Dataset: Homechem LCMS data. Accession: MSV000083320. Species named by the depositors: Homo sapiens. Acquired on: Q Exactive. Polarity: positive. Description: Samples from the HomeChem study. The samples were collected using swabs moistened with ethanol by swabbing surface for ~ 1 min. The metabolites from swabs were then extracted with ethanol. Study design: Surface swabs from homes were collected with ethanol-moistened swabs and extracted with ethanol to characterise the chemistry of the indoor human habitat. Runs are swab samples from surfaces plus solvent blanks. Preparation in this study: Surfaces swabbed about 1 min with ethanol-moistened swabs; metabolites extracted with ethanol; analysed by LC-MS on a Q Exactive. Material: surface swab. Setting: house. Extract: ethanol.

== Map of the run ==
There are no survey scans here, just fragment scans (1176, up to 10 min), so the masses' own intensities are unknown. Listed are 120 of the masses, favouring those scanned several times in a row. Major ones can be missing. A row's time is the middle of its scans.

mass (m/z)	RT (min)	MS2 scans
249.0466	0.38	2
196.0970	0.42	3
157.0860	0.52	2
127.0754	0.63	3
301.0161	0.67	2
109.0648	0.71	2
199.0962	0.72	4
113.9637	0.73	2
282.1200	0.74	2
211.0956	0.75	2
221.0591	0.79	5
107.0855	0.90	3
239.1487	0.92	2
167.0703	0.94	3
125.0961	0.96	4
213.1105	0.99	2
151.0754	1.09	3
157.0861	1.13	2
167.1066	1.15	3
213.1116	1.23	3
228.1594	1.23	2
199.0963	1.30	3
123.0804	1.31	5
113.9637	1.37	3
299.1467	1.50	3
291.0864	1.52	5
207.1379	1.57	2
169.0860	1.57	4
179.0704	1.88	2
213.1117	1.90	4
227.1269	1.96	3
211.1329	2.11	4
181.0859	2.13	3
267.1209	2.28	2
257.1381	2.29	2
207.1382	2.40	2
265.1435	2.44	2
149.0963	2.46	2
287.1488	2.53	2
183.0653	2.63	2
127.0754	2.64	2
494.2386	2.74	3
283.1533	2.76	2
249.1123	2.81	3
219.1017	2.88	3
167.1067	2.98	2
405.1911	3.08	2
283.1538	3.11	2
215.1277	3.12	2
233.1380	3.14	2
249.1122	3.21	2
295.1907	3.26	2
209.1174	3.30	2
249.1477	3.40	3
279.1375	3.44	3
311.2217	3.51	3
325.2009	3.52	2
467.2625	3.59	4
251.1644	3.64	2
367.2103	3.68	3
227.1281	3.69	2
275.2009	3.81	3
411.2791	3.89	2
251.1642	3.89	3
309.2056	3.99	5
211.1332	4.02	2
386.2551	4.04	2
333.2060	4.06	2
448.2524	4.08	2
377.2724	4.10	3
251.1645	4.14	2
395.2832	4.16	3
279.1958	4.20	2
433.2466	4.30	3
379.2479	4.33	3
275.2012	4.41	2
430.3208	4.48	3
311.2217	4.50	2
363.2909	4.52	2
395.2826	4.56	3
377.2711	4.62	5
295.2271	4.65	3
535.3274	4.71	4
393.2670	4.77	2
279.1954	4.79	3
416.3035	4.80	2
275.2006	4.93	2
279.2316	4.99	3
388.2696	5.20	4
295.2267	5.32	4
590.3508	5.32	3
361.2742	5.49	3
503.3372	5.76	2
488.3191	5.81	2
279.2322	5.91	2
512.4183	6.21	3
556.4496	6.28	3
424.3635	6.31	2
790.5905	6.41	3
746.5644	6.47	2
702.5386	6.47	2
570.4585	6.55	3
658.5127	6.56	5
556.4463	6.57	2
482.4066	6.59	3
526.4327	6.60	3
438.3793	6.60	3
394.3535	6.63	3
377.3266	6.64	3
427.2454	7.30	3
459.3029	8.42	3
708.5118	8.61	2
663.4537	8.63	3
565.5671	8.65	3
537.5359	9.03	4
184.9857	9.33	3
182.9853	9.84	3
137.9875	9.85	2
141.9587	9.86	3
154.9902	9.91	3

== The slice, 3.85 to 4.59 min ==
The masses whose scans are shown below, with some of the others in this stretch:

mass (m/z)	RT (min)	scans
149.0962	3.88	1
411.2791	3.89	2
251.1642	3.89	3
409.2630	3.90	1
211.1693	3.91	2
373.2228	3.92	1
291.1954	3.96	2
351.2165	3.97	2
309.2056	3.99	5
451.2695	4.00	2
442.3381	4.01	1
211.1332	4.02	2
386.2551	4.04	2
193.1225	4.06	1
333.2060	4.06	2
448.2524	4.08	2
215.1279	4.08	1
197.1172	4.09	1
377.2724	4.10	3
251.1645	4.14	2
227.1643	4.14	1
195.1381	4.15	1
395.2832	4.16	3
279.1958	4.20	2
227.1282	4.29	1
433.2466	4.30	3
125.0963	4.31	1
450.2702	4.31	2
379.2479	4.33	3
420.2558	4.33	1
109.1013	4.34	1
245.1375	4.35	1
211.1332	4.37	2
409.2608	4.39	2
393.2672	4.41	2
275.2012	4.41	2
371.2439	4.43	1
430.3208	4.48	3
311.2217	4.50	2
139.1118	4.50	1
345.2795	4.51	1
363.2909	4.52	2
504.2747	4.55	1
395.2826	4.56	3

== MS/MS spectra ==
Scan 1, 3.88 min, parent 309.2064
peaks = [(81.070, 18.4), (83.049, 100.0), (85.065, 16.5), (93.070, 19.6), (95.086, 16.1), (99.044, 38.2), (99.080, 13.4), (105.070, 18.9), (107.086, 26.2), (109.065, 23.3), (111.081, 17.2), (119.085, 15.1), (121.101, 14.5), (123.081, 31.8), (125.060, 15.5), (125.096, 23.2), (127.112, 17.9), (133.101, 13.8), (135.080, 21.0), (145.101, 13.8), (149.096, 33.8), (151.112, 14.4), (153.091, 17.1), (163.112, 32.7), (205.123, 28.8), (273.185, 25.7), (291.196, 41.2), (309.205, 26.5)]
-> The ion is C18H29O4+.
Annotated peaks: 81.070 = C6H9+ | 83.049 = C5H7O+ | 85.065 = C5H9O+ | 93.070 = C7H9+ | 95.086 = C7H11+ | 99.044 = C5H7O2+ | 99.080 = C6H11O+ | 105.070 = C8H9+ | 107.086 = C8H11+ | 109.065 = C7H9O+ | 111.081 = C7H11O+ | 119.085 = C9H11+ | 121.101 = C9H13+ | 125.060 = C7H9O2+ | 125.096 = C8H13O+ | 127.112 = C8H15O+ | 133.101 = C10H13+ | 135.080 = C9H11O+ | 145.101 = C11H13+ | 149.096 = C10H13O+ | 151.112 = C10H15O+ | 153.091 = C9H13O2+ | 163.112 = C11H15O+ | 205.123 = C13H17O2+ | 273.185 = C18H25O2+ | 291.196 = C18H27O3+ | 309.205 = precursor

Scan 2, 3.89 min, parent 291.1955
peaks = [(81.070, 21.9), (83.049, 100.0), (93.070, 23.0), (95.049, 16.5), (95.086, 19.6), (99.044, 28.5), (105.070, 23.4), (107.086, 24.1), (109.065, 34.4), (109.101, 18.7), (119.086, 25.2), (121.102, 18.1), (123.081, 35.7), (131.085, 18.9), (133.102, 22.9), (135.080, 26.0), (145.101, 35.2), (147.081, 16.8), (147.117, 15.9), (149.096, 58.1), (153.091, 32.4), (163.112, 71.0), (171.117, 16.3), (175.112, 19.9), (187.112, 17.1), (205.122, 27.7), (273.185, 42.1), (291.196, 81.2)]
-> The ion is C18H27O3+.
Annotated peaks: 81.070 = C6H9+ | 83.049 = C5H7O+ | 93.070 = C7H9+ | 95.049 = C6H7O+ | 95.086 = C7H11+ | 99.044 = C5H7O2+ | 105.070 = C8H9+ | 107.086 = C8H11+ | 109.065 = C7H9O+ | 109.101 = C8H13+ | 119.086 = C9H11+ | 121.102 = C9H13+ | 131.085 = C10H11+ | 133.102 = C10H13+ | 135.080 = C9H11O+ | 145.101 = C11H13+ | 147.081 = C10H11O+ | 147.117 = C11H15+ | 149.096 = C10H13O+ | 153.091 = C9H13O2+ | 163.112 = C11H15O+ | 171.117 = C13H15+ | 175.112 = C12H15O+ | 187.112 = C13H15O+ | 205.122 = C13H17O2+ | 273.185 = C18H25O2+ | 291.196 = precursor

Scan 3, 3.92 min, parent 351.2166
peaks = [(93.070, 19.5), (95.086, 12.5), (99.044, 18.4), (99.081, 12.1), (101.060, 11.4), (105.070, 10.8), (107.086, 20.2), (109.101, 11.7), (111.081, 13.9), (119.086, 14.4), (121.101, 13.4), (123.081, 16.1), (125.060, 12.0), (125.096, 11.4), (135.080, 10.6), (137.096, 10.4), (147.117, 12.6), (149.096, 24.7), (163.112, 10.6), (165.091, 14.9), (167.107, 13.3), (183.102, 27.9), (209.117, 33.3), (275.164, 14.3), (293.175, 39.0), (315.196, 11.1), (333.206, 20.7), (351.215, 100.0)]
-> The ion is C20H31O5+.
Annotated peaks: 93.070 = C7H9+ | 95.086 = C7H11+ | 99.044 = C5H7O2+ | 99.081 = C6H11O+ | 101.060 = C5H9O2+ | 105.070 = C8H9+ | 107.086 = C8H11+ | 109.101 = C8H13+ | 111.081 = C7H11O+ | 119.086 = C9H11+ | 121.101 = C9H13+ | 125.060 = C7H9O2+ | 125.096 = C8H13O+ | 135.080 = C9H11O+ | 137.096 = C9H13O+ | 147.117 = C11H15+ | 149.096 = C10H13O+ | 163.112 = C11H15O+ | 165.091 = C10H13O2+ | 167.107 = C10H15O2+ | 183.102 = C10H15O3+ | 209.117 = C12H17O3+ | 275.164 = C17H23O3+ | 293.175 = C17H25O4+ | 315.196 = C20H27O3+ | 333.206 = C20H29O4+ | 351.215 = precursor

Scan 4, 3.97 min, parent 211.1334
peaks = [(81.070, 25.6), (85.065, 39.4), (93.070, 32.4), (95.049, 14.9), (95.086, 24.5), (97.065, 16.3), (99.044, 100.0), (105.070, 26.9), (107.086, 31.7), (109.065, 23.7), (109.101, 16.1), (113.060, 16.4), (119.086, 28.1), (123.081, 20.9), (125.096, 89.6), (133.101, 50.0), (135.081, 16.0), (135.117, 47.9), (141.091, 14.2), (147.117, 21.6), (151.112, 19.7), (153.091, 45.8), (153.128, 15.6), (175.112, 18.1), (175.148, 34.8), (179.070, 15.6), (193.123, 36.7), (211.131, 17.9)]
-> The ion is C12H19O3+.
Annotated peaks: 81.070 = C6H9+ | 85.065 = C5H9O+ | 93.070 = C7H9+ | 95.049 = C6H7O+ | 95.086 = C7H11+ | 97.065 = C6H9O+ | 99.044 = C5H7O2+ | 105.070 = C8H9+ | 107.086 = C8H11+ | 109.065 = C7H9O+ | 109.101 = C8H13+ | 113.060 = C6H9O2+ | 119.086 = C9H11+ | 125.096 = C8H13O+ | 133.101 = C10H13+ | 135.081 = C9H11O+ | 135.117 = C10H15+ | 141.091 = C8H13O2+ | 147.117 = C11H15+ | 151.112 = C10H15O+ | 153.091 = C9H13O2+ | 153.128 = C10H17O+ | 175.112 = C12H15O+ | 193.123 = C12H17O2+ | 211.131 = precursor

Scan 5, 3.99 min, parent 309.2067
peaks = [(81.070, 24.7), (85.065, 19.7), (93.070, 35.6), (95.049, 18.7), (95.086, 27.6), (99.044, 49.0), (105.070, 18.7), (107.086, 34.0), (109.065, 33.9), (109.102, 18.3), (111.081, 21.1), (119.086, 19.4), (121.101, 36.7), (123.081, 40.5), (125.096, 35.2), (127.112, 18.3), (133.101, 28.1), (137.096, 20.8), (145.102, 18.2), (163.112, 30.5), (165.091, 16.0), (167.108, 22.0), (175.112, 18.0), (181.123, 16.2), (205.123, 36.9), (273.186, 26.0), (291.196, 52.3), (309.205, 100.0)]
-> The ion is C18H29O4+.
Annotated peaks: 81.070 = C6H9+ | 85.065 = C5H9O+ | 93.070 = C7H9+ | 95.049 = C6H7O+ | 95.086 = C7H11+ | 99.044 = C5H7O2+ | 105.070 = C8H9+ | 107.086 = C8H11+ | 109.065 = C7H9O+ | 109.102 = C8H13+ | 111.081 = C7H11O+ | 119.086 = C9H11+ | 121.101 = C9H13+ | 125.096 = C8H13O+ | 127.112 = C8H15O+ | 133.101 = C10H13+ | 137.096 = C9H13O+ | 145.102 = C11H13+ | 163.112 = C11H15O+ | 165.091 = C10H13O2+ | 167.108 = C10H15O2+ | 175.112 = C12H15O+ | 181.123 = C11H17O2+ | 205.123 = C13H17O2+ | 273.186 = C18H25O2+ | 291.196 = C18H27O3+ | 309.205 = precursor

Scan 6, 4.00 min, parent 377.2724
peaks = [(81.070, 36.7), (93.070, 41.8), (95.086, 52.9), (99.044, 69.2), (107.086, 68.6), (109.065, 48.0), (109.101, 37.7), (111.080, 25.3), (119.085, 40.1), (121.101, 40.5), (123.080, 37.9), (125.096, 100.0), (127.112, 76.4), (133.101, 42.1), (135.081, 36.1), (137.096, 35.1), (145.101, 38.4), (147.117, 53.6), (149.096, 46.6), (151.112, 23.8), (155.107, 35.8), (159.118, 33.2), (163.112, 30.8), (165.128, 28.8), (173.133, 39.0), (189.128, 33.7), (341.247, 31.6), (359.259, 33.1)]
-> Best formula C20H40O4S as [M+H]+; not identified further.
Annotated peaks: 81.070 = C6H9+ | 93.070 = C7H9+ | 95.086 = C7H11+ | 99.044 = C5H7O2+ | 107.086 = C8H11+ | 109.065 = C7H9O+ | 109.101 = C8H13+ | 111.080 = C7H11O+ | 119.085 = C9H11+ | 121.101 = C9H13+ | 125.096 = C8H13O+ | 127.112 = C8H15O+ | 133.101 = C10H13+ | 135.081 = C9H11O+ | 137.096 = C9H13O+ | 145.101 = C11H13+ | 147.117 = C11H15+ | 149.096 = C10H13O+ | 151.112 = C10H15O+ | 155.107 = C9H15O2+ | 159.118 = C12H15+ | 163.112 = C11H15O+ | 165.128 = C11H17O+ | 173.133 = C13H17+ | 189.128 = C13H17O+

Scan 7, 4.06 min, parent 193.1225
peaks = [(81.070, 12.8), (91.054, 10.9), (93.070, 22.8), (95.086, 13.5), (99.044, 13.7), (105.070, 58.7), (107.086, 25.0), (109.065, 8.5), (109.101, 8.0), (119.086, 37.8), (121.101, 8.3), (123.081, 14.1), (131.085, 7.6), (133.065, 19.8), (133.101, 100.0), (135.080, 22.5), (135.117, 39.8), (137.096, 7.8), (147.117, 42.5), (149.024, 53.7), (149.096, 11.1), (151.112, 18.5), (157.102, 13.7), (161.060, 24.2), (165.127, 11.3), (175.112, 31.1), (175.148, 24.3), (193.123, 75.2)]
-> The ion is C12H17O2+.
Annotated peaks: 81.070 = C6H9+ | 91.054 = C7H7+ | 93.070 = C7H9+ | 95.086 = C7H11+ | 99.044 = C5H7O2+ | 105.070 = C8H9+ | 107.086 = C8H11+ | 109.065 = C7H9O+ | 109.101 = C8H13+ | 119.086 = C9H11+ | 121.101 = C9H13+ | 131.085 = C10H11+ | 133.065 = C9H9O+ | 133.101 = C10H13+ | 135.080 = C9H11O+ | 135.117 = C10H15+ | 137.096 = C9H13O+ | 147.117 = C11H15+ | 149.096 = C10H13O+ | 151.112 = C10H15O+ | 157.102 = C12H13+ | 165.127 = C11H17O+ | 175.112 = C12H15O+ | 193.123 = precursor

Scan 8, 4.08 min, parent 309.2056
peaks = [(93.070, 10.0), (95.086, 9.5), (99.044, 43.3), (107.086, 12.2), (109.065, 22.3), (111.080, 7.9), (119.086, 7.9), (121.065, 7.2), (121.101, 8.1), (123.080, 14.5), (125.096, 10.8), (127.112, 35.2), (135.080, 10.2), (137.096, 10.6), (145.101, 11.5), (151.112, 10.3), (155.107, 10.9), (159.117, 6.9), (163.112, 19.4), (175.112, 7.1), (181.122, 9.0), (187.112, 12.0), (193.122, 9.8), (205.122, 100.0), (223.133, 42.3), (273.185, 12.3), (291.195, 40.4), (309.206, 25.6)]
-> The ion is C18H29O4+.
Annotated peaks: 93.070 = C7H9+ | 95.086 = C7H11+ | 99.044 = C5H7O2+ | 107.086 = C8H11+ | 109.065 = C7H9O+ | 111.080 = C7H11O+ | 119.086 = C9H11+ | 121.065 = C8H9O+ | 121.101 = C9H13+ | 125.096 = C8H13O+ | 127.112 = C8H15O+ | 135.080 = C9H11O+ | 137.096 = C9H13O+ | 145.101 = C11H13+ | 151.112 = C10H15O+ | 155.107 = C9H15O2+ | 159.117 = C12H15+ | 163.112 = C11H15O+ | 175.112 = C12H15O+ | 181.122 = C11H17O2+ | 193.122 = C12H17O2+ | 205.122 = C13H17O2+ | 223.133 = C13H19O3+ | 273.185 = C18H25O2+ | 291.195 = C18H27O3+ | 309.206 = precursor

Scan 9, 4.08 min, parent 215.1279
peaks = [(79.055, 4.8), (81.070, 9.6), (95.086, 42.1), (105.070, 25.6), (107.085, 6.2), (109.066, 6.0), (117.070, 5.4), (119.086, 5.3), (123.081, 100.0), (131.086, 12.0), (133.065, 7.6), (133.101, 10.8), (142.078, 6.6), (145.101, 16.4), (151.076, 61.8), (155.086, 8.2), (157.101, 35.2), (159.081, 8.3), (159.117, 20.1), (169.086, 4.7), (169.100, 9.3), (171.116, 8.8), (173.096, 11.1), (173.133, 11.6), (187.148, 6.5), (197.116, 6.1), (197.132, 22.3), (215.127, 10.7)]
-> C11H19O4+; most likely C11H18O4 as [M+H]+. No structure assigned.
Annotated peaks: 79.055 = C6H7+ | 81.070 = C6H9+ | 95.086 = C7H11+ | 105.070 = C8H9+ | 107.085 = C8H11+ | 109.066 = C7H9O+ | 117.070 = C9H9+ | 119.086 = C9H11+ | 131.086 = C10H11+ | 133.065 = C9H9O+ | 133.101 = C10H13+ | 151.076 = C9H11O2+ | 169.086 = C9H13O3+ | 215.127 = precursor

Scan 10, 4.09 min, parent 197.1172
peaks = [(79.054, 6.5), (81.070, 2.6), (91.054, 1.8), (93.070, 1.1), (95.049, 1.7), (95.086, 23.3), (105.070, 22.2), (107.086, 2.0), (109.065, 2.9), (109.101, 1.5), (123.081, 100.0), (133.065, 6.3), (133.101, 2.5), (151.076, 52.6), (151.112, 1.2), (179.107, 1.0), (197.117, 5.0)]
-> Elutes with scan 9, and together they fit one molecule, C11H18O4, as [M+H]+ there and [M+H-H2O]+ here. So this ion is probably C11H17O3+.
Annotated peaks: 79.054 = C6H7+ | 95.086 = C7H11+ | 105.070 = C8H9+ | 133.065 = C9H9O+ | 151.076 = C9H11O2+ | 197.117 = precursor

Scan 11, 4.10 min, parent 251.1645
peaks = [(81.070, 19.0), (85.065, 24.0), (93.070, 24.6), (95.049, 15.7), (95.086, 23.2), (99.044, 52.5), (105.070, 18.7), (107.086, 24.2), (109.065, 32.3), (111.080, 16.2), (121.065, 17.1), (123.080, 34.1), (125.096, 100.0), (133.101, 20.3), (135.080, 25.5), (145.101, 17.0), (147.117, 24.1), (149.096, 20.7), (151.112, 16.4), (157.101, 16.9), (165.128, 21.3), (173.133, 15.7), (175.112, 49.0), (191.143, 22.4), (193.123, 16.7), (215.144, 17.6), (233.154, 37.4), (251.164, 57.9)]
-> C15H23O3+; most likely C15H22O3 as [M+H]+. No structure assigned.
Annotated peaks: 81.070 = C6H9+ | 85.065 = C5H9O+ | 93.070 = C7H9+ | 95.049 = C6H7O+ | 95.086 = C7H11+ | 99.044 = C5H7O2+ | 105.070 = C8H9+ | 107.086 = C8H11+ | 109.065 = C7H9O+ | 111.080 = C7H11O+ | 121.065 = C8H9O+ | 125.096 = C8H13O+ | 133.101 = C10H13+ | 135.080 = C9H11O+ | 145.101 = C11H13+ | 147.117 = C11H15+ | 149.096 = C10H13O+ | 151.112 = C10H15O+ | 157.101 = C12H13+ | 165.128 = C11H17O+ | 173.133 = C13H17+ | 175.112 = C12H15O+ | 191.143 = C13H19O+ | 193.123 = C12H17O2+ | 215.144 = C15H19O+ | 233.154 = C15H21O2+ | 251.164 = precursor

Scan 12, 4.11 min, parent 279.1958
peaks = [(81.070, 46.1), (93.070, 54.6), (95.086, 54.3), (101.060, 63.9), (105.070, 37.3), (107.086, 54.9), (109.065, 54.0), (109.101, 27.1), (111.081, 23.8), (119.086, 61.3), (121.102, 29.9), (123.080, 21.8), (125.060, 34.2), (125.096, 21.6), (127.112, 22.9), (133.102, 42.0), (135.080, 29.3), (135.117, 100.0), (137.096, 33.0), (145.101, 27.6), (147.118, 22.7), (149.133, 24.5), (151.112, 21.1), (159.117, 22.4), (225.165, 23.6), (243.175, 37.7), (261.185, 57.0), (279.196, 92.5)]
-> The ion is C17H27O3+.
Annotated peaks: 81.070 = C6H9+ | 93.070 = C7H9+ | 95.086 = C7H11+ | 101.060 = C5H9O2+ | 105.070 = C8H9+ | 107.086 = C8H11+ | 109.065 = C7H9O+ | 109.101 = C8H13+ | 111.081 = C7H11O+ | 119.086 = C9H11+ | 121.102 = C9H13+ | 125.060 = C7H9O2+ | 125.096 = C8H13O+ | 127.112 = C8H15O+ | 133.102 = C10H13+ | 135.080 = C9H11O+ | 135.117 = C10H15+ | 137.096 = C9H13O+ | 145.101 = C11H13+ | 147.118 = C11H15+ | 149.133 = C11H17+ | 151.112 = C10H15O+ | 159.117 = C12H15+ | 243.175 = C17H23O+ | 261.185 = C17H25O2+ | 279.196 = precursor

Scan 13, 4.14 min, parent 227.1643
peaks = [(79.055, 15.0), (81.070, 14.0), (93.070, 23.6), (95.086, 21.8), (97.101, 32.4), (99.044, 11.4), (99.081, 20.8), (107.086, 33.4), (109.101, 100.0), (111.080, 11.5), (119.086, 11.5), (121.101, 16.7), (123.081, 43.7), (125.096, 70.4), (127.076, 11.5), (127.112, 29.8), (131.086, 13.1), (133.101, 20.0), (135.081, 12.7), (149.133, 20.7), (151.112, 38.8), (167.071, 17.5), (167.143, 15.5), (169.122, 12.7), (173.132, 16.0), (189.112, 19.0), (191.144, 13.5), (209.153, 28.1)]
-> The ion is C13H23O3+.
Annotated peaks: 79.055 = C6H7+ | 81.070 = C6H9+ | 93.070 = C7H9+ | 95.086 = C7H11+ | 97.101 = C7H13+ | 99.044 = C5H7O2+ | 99.081 = C6H11O+ | 107.086 = C8H11+ | 109.101 = C8H13+ | 111.080 = C7H11O+ | 119.086 = C9H11+ | 121.101 = C9H13+ | 125.096 = C8H13O+ | 127.076 = C7H11O2+ | 127.112 = C8H15O+ | 131.086 = C10H11+ | 133.101 = C10H13+ | 149.133 = C11H17+ | 151.112 = C10H15O+ | 167.143 = C11H19O+ | 169.122 = C10H17O2+ | 173.132 = C13H17+ | 191.144 = C13H19O+ | 209.153 = C13H21O2+

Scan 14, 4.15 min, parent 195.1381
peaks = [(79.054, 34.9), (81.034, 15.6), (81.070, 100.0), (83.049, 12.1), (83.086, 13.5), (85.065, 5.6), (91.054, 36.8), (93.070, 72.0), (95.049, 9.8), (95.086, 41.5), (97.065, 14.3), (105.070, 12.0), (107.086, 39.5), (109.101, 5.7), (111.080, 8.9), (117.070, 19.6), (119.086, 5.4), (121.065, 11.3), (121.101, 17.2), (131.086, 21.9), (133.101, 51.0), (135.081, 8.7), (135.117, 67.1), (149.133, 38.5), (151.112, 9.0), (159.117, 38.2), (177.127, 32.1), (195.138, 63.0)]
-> The ion is C12H19O2+.
Annotated peaks: 79.054 = C6H7+ | 81.034 = C5H5O+ | 81.070 = C6H9+ | 83.049 = C5H7O+ | 83.086 = C6H11+ | 85.065 = C5H9O+ | 91.054 = C7H7+ | 93.070 = C7H9+ | 95.049 = C6H7O+ | 95.086 = C7H11+ | 97.065 = C6H9O+ | 105.070 = C8H9+ | 107.086 = C8H11+ | 109.101 = C8H13+ | 111.080 = C7H11O+ | 117.070 = C9H9+ | 119.086 = C9H11+ | 121.065 = C8H9O+ | 121.101 = C9H13+ | 131.086 = C10H11+ | 133.101 = C10H13+ | 135.081 = C9H11O+ | 135.117 = C10H15+ | 149.133 = C11H17+ | 151.112 = C10H15O+ | 159.117 = C12H15+ | 177.127 = C12H17O+ | 195.138 = precursor

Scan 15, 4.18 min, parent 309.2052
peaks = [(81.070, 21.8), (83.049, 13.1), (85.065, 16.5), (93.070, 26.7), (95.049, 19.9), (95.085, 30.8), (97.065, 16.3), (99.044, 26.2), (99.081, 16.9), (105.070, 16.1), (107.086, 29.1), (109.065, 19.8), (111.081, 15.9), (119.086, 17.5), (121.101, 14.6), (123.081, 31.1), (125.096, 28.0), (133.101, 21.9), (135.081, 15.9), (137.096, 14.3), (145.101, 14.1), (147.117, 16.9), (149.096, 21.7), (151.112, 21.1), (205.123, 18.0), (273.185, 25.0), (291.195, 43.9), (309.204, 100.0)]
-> The ion is C18H29O4+.
Annotated peaks: 81.070 = C6H9+ | 83.049 = C5H7O+ | 85.065 = C5H9O+ | 93.070 = C7H9+ | 95.049 = C6H7O+ | 95.085 = C7H11+ | 97.065 = C6H9O+ | 99.044 = C5H7O2+ | 99.081 = C6H11O+ | 105.070 = C8H9+ | 107.086 = C8H11+ | 109.065 = C7H9O+ | 111.081 = C7H11O+ | 119.086 = C9H11+ | 121.101 = C9H13+ | 125.096 = C8H13O+ | 133.101 = C10H13+ | 135.081 = C9H11O+ | 137.096 = C9H13O+ | 145.101 = C11H13+ | 147.117 = C11H15+ | 149.096 = C10H13O+ | 151.112 = C10H15O+ | 205.123 = C13H17O2+ | 273.185 = C18H25O2+ | 291.195 = C18H27O3+ | 309.204 = precursor

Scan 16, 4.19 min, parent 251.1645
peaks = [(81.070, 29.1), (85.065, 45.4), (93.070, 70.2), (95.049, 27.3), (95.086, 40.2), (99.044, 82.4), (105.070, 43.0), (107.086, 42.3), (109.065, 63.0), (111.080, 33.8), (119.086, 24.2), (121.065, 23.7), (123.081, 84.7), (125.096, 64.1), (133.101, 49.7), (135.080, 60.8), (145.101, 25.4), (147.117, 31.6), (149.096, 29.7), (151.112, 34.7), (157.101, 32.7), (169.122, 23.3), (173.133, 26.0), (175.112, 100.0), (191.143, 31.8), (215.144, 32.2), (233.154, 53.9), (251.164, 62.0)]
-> C15H23O3+; most likely C15H22O3 as [M+H]+. No structure assigned.
Annotated peaks: 81.070 = C6H9+ | 85.065 = C5H9O+ | 93.070 = C7H9+ | 95.049 = C6H7O+ | 95.086 = C7H11+ | 99.044 = C5H7O2+ | 105.070 = C8H9+ | 107.086 = C8H11+ | 109.065 = C7H9O+ | 111.080 = C7H11O+ | 119.086 = C9H11+ | 121.065 = C8H9O+ | 125.096 = C8H13O+ | 133.101 = C10H13+ | 135.080 = C9H11O+ | 145.101 = C11H13+ | 147.117 = C11H15+ | 149.096 = C10H13O+ | 151.112 = C10H15O+ | 157.101 = C12H13+ | 169.122 = C10H17O2+ | 173.133 = C13H17+ | 175.112 = C12H15O+ | 191.143 = C13H19O+ | 215.144 = C15H19O+ | 233.154 = C15H21O2+ | 251.164 = precursor

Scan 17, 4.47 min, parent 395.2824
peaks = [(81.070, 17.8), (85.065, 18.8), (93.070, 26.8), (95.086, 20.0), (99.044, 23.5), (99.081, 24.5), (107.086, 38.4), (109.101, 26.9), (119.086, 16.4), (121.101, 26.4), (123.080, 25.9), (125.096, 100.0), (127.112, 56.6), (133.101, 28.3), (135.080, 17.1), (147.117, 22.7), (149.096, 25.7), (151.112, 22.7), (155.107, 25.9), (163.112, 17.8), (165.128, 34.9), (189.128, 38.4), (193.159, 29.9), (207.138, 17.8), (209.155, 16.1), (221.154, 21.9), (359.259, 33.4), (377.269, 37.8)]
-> Formula candidates: C20H43O5S+ 0.18; C22H40N2O2P+ 0.10. Small ions: 165.128 C11H17O+, 163.112 C11H15O+, 155.107 C9H15O2+, 151.112 C10H15O+, 149.096 C10H13O+, 147.117 C11H15+, 135.080 C9H11O+, 133.101 C10H13+, 127.112 C8H15O+, 125.096 C8H13O+, 121.101 C9H13+, 119.086 C9H11+, 109.101 C8H13+, 107.086 C8H11+, 99.081 C6H11O+, 99.044 C5H7O2+, 95.086 C7H11+, 93.070 C7H9+, 85.065 C5H9O+, 81.070 C6H9+.

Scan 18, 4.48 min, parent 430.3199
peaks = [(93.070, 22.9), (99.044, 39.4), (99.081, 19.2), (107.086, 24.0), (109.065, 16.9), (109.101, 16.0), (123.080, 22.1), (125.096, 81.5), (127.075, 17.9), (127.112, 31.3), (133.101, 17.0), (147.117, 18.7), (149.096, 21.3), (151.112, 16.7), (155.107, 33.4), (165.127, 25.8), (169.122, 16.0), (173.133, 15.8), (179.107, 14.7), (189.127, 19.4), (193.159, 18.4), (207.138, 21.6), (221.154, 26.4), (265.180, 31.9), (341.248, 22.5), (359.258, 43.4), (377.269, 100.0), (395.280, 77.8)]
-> Small ions: 173.133 C13H17+, 169.122 C10H17O2+, 165.127 C11H17O+, 155.107 C9H15O2+, 151.112 C10H15O+, 149.096 C10H13O+, 147.117 C11H15+, 133.101 C10H13+, 127.075 C7H11O2+, 125.096 C8H13O+, 109.101 C8H13+, 109.065 C7H9O+, 107.086 C8H11+, 99.081 C6H11O+, 99.044 C5H7O2+, 93.070 C7H9+.

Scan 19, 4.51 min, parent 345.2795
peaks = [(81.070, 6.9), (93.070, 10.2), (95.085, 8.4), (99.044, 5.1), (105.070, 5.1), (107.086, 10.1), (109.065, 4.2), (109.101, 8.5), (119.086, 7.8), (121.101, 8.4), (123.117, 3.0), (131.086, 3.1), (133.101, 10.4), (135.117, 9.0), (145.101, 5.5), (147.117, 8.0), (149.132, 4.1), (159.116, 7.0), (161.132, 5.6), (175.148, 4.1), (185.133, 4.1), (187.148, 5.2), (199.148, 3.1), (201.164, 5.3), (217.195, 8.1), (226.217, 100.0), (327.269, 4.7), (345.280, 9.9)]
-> The ion is C23H37O2+. Some main peaks are unassigned, so the spectrum may be mixed.

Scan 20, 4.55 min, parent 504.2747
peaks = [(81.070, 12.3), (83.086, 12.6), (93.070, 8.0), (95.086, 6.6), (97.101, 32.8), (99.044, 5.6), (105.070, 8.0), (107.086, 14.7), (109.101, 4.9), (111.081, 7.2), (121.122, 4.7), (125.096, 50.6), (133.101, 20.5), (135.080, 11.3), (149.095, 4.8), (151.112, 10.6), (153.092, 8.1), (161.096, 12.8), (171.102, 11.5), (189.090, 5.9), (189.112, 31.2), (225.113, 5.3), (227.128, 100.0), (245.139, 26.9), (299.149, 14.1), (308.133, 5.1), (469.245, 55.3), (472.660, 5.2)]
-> Small ions: 171.102 C9H15O3+, 153.092 C9H13O2+, 151.112 C10H15O+, 135.080 C9H11O+, 133.101 C10H13+, 125.096 C8H13O+, 111.081 C7H11O+, 107.086 C8H11+, 105.070 C8H9+, 99.044 C5H7O2+, 97.101 C7H13+, 95.086 C7H11+, 93.070 C7H9+, 83.086 C6H11+, 81.070 C6H9+.

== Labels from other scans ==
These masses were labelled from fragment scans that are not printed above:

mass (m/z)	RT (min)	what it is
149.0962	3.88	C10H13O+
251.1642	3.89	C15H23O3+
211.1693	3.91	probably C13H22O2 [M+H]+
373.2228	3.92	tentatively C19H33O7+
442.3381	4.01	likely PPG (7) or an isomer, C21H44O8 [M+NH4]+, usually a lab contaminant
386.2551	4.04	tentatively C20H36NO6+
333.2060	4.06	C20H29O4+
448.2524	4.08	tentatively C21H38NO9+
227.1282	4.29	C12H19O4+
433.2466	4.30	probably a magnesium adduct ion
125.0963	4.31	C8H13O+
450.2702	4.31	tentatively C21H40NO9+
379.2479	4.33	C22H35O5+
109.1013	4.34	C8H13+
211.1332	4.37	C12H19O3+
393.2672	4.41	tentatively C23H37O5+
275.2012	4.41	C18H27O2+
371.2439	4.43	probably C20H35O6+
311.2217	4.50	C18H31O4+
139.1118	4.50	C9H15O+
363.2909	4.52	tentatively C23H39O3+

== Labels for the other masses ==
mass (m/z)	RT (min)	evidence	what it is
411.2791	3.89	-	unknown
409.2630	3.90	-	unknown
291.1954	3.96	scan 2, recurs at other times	C18H27O3+ (perhaps background, or a peak's tail)
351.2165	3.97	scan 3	C20H31O5+
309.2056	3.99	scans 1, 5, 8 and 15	C18H29O4+
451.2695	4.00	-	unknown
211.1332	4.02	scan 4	C12H19O3+
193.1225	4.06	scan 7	C12H17O2+
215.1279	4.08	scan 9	probably C11H18O4 [M+H]+
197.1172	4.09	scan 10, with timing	probably [M+H-H2O]+ of the molecule that gives 215.1279 (C11H18O4)
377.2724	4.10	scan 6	probably C20H40O4S [M+H]+
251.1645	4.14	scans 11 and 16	probably C15H22O3 [M+H]+
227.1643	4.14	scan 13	C13H23O3+
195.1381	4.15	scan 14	C12H19O2+
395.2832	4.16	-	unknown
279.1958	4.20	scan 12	C17H27O3+
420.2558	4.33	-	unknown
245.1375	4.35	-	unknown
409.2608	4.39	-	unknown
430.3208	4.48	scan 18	unknown
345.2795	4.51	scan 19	probably C23H37O2+ (the spectrum may be mixed)
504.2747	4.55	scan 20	unknown
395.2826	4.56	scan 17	unknown

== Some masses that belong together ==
- At 4.08 min, 2 masses probably come from one molecule, C11H18O4: 215.1279 [M+H]+ and 197.1172 [M+H-H2O]+.